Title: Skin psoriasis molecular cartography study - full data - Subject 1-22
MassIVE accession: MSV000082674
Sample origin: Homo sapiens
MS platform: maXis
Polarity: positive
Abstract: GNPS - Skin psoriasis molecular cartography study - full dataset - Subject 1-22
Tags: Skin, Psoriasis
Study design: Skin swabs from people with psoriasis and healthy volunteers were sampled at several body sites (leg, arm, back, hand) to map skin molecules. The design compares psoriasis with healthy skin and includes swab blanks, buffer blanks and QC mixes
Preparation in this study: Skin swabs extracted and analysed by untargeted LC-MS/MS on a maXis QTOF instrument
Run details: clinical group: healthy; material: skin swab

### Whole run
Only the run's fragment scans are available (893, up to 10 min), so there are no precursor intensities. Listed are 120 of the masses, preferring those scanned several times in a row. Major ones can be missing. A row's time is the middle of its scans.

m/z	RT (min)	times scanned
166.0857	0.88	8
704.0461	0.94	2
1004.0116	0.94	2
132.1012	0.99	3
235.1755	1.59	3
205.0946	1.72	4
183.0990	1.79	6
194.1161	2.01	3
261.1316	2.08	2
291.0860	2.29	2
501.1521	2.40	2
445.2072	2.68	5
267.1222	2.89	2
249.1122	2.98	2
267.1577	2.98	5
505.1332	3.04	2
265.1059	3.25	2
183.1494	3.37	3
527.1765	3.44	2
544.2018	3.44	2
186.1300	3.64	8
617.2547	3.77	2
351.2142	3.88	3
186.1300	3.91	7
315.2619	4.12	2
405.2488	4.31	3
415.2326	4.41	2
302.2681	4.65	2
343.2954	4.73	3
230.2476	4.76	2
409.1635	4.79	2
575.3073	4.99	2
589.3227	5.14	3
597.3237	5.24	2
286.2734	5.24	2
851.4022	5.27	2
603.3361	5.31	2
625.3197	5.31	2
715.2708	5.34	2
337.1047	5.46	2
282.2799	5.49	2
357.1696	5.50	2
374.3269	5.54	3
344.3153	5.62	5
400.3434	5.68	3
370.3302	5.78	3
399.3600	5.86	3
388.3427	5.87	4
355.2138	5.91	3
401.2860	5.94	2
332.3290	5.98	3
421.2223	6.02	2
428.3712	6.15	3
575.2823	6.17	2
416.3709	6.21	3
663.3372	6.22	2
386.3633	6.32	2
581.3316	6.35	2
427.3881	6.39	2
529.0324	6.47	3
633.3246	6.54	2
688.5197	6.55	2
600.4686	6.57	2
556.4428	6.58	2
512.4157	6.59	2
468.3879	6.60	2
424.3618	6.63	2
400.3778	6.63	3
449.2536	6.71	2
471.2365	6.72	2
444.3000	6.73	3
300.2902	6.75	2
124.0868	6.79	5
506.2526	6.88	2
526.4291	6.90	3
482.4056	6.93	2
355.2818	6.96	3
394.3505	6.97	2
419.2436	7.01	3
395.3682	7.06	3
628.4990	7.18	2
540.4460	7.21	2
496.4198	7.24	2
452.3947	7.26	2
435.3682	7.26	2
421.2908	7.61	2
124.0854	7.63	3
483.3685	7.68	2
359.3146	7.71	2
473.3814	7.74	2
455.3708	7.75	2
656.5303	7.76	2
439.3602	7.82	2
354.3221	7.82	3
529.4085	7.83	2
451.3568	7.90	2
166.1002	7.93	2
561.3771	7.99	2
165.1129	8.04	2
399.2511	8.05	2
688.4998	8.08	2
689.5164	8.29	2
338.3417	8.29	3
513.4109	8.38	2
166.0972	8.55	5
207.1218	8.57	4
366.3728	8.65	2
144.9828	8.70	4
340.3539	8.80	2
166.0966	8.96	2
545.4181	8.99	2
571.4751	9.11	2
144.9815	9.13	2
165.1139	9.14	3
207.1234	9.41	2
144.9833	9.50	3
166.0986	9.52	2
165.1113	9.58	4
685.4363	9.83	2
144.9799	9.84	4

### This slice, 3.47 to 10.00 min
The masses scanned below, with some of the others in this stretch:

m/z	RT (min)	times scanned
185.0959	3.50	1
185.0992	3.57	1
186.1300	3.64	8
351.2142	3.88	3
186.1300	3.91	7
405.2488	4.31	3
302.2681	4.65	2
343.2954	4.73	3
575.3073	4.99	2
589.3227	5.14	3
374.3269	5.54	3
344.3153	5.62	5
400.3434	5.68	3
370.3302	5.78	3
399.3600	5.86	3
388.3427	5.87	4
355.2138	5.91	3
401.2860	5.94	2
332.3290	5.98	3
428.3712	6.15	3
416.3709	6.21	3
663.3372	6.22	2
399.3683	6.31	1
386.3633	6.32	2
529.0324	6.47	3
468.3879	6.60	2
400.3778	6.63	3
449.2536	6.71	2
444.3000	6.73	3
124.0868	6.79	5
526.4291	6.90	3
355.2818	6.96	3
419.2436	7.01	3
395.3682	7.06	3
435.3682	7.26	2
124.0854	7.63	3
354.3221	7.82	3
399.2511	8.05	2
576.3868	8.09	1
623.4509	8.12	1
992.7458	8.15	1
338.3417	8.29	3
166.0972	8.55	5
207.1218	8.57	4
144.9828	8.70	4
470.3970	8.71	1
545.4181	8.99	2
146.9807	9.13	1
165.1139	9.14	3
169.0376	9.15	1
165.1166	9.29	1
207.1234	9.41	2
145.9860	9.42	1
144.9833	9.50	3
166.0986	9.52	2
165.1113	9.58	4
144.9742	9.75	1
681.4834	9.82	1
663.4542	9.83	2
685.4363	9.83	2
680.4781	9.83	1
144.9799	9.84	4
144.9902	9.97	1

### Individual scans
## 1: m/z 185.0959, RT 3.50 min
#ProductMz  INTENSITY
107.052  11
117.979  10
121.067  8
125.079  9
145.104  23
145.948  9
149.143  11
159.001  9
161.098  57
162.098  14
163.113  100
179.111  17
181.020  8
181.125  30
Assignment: Formula: undetermined. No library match.

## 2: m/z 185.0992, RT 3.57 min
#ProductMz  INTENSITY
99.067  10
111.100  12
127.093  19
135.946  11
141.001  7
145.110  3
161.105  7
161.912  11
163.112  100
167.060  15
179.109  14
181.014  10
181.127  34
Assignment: Mass differences fit C2H2O3 to 111.100. Formula: undetermined. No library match.

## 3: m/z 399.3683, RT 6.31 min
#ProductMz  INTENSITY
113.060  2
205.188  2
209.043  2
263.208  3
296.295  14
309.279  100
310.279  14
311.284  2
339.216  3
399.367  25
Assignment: Tentative composition C24H48NO3+. The selected precursor is its M+1 isotope peak. Estimated probability 0.54.

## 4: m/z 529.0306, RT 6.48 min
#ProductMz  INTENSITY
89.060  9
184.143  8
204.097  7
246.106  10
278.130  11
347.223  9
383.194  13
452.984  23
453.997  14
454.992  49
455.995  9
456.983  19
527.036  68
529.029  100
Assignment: Mass differences fit C2H5NO2 to 453.997. By mass alone: 89.060 C4H9O2+. Formula: undetermined. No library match.

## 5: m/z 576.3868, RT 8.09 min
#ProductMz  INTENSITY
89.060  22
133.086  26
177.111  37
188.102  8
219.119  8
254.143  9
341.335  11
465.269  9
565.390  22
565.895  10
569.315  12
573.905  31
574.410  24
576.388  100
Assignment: By mass alone: 89.060 C4H9O2+. Formula: undetermined. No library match.

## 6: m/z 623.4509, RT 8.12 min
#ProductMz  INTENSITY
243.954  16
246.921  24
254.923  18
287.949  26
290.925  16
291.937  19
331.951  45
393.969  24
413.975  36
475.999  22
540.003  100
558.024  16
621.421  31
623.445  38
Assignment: Tentative composition C36H63O8+.

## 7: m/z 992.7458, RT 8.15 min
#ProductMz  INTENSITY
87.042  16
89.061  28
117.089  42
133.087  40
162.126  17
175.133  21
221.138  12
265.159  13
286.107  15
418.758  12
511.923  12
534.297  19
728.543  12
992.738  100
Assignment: Tentative composition C50H106NO17+. This spectrum alone may not be enough to confirm it.

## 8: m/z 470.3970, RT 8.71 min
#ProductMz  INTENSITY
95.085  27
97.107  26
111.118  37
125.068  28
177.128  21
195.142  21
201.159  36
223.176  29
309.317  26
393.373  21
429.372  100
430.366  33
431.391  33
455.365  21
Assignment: By mass alone: 111.118 C8H15+, 95.085 C7H11+. Formula: undetermined. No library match.

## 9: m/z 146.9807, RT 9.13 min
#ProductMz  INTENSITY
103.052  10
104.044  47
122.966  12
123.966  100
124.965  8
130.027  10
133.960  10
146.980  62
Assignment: Reads as inorganic or metal-containing ion. Estimated probability 0.80.

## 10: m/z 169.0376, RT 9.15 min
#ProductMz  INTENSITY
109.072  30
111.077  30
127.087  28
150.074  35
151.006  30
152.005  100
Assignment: Tentative composition C5H6N5S+. The selected precursor is its M+1 isotope peak.

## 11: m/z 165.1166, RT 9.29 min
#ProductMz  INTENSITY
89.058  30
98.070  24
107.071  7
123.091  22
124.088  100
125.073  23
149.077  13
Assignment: Formula: undetermined. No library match.

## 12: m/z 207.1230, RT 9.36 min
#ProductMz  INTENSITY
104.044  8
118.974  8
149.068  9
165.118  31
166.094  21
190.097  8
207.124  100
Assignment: Composition C10H15N4O+; not identified further. A better scan would help confirm this.

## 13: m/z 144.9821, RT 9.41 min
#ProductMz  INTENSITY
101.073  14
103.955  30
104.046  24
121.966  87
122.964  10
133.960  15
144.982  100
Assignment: Reads as inorganic or metal-containing ion. Estimated probability 0.80.

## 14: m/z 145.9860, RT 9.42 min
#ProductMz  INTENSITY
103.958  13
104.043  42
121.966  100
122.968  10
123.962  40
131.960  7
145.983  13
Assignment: Reads as inorganic or metal-containing ion. Estimated probability 0.80.

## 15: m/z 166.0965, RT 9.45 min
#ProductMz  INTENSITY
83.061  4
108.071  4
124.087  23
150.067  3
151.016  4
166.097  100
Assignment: Mass differences fit C2H2O to 124.087. By mass alone: 83.061 C4H7N2+. Formula: undetermined. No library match.

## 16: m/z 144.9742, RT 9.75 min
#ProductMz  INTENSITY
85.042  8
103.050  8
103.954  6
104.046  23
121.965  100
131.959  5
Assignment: Reads as inorganic or metal-containing ion. Estimated probability 0.80.

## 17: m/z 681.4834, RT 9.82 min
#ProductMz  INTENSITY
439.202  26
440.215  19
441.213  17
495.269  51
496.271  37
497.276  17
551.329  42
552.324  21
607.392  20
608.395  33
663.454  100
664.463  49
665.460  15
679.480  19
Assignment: Tentative composition C42H67NO4P+. The selected precursor is its M+1 isotope peak. Estimated probability 0.85.

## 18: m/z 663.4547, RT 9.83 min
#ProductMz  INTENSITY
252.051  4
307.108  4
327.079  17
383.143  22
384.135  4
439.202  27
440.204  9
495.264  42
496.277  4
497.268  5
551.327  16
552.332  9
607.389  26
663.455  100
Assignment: C42H63O4P, [M+H]+: Tris(2,4-di-tert-butylphenyl)phosphate or an isomer (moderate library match). CC(C)(C)c1ccc(OP(=O)(Oc2ccc(C(C)(C)C)cc2C(C)(C)C)Oc2ccc(C(C)(C)C)cc2C(C)(C)C)c(C(C)(C)C)c1.
Peaks: 383.143: C22H24O4P+; 439.202: C26H32O4P+; 495.264: C30H40O4P+; 551.327: C34H48O4P+; 552.332: C34H49O4P+•; 607.389: C38H56O4P+ (C4H8 lost); 663.455: C42H64O4P+ precursor

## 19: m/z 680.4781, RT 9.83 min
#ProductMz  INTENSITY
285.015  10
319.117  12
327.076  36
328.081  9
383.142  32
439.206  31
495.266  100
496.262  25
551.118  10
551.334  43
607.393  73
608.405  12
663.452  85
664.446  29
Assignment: Comes out with scan 18, and the two masses fit one molecule, C42H63O4P, as [M+H]+ there and [M+NH4]+ here. So this ion is probably C42H67NO4P+.
Peaks: 327.076: C18H16O4P+; 383.142: C22H24O4P+; 495.266: C30H40O4P+; 496.262: C29H39NO4P+; 607.393: C38H56O4P+ (C4H11N lost); 663.452: C42H64O4P+ (NH3 lost); 664.446: C41H63NO4P+ (CH4 lost)

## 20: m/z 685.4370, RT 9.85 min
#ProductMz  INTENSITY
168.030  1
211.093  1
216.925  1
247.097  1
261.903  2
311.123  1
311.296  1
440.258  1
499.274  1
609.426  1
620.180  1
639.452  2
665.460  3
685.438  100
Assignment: Appears at about the same time as scan 18, and the two masses fit one molecule, C42H63O4P, as [M+H]+ there and [M+Na]+ here. The ion is then C42H63NaO4P+.

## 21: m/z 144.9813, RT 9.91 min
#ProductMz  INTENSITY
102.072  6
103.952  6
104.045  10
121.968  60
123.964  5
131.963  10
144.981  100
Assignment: Tentative composition C2H7ClO3P+. A better scan would help confirm this.

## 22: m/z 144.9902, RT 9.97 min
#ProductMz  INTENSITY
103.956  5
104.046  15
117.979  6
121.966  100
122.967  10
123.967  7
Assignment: Reads as inorganic or metal-containing ion. A better scan would help confirm this. Estimated probability 0.62.

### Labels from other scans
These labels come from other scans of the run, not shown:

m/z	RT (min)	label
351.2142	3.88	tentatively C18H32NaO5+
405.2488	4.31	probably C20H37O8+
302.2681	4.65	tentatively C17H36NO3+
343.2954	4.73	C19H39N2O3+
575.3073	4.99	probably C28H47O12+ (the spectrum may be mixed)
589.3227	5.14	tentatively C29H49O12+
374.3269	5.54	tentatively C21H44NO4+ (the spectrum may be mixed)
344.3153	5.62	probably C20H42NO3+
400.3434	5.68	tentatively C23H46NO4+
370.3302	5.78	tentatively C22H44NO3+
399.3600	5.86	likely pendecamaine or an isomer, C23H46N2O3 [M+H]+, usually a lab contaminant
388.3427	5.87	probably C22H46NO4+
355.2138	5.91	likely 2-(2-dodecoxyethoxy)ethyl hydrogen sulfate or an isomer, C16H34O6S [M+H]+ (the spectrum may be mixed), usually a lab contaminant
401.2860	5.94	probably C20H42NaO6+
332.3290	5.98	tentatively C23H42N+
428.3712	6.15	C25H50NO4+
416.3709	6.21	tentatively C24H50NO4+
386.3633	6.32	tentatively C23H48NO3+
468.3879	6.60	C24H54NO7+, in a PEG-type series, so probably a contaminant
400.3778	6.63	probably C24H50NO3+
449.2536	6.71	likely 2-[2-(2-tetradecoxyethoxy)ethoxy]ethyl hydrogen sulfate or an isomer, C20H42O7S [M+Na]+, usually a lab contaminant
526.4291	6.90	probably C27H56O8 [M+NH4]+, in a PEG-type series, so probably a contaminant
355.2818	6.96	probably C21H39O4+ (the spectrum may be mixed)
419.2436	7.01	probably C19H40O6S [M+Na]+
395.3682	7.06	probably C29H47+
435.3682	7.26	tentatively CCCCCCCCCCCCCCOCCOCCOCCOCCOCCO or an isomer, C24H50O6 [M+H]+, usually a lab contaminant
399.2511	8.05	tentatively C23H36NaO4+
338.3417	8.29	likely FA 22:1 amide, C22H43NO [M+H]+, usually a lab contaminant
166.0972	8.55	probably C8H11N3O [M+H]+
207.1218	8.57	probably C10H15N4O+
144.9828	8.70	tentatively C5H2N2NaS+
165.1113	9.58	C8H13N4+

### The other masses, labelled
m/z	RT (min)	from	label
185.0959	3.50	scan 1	no label
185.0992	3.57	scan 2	no label
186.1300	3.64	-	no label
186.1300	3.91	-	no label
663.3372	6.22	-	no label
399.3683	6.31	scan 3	perhaps an isotope peak of C24H48NO3+
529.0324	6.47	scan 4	no label
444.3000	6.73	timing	probably [M+NH4]+ of the molecule that gives 449.2536 (C20H42O7S), usually a lab contaminant
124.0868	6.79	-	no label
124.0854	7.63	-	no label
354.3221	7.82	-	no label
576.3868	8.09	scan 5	no label
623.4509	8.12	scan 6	tentatively C36H63O8+
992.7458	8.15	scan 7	tentatively C50H106NO17+
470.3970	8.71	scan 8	no label
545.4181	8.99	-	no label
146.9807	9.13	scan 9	probably an inorganic or metal-containing ion
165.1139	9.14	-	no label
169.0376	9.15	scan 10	perhaps an isotope peak of C5H6N5S+
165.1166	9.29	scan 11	no label
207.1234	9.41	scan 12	probably C10H15N4O+
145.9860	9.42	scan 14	probably an inorganic or metal-containing ion
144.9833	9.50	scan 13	probably an inorganic or metal-containing ion
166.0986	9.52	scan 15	no label
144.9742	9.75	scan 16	probably an inorganic or metal-containing ion
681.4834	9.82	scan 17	perhaps an isotope peak of C42H67NO4P+
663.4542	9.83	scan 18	tentatively Tris(2,4-di-tert-butylphenyl)phosphate or an isomer, C42H63O4P [M+H]+, usually a lab contaminant
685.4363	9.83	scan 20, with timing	probably [M+Na]+ of the molecule that gives 663.4542 (tentatively Tris(2,4-di-tert-butylphenyl)phosphate or an isomer), usually a lab contaminant
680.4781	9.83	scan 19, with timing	probably [M+NH4]+ of the molecule that gives 663.4542 (tentatively Tris(2,4-di-tert-butylphenyl)phosphate or an isomer), usually a lab contaminant
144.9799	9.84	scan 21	tentatively C2H7ClO3P+
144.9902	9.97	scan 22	probably an inorganic or metal-containing ion

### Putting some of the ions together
- At 6.71 min, 2 masses probably come from one molecule, likely 2-[2-(2-tetradecoxyethoxy)ethoxy]ethyl hydrogen sulfate or an isomer (C20H42O7S), usually a lab contaminant: 449.2536 [M+Na]+ and 444.3000 [M+NH4]+.
- At 9.83 min, 3 masses probably come from one molecule, tentatively Tris(2,4-di-tert-butylphenyl)phosphate or an isomer (C42H63O4P), usually a lab contaminant: 663.4542 [M+H]+, 685.4363 [M+Na]+ and 680.4781 [M+NH4]+.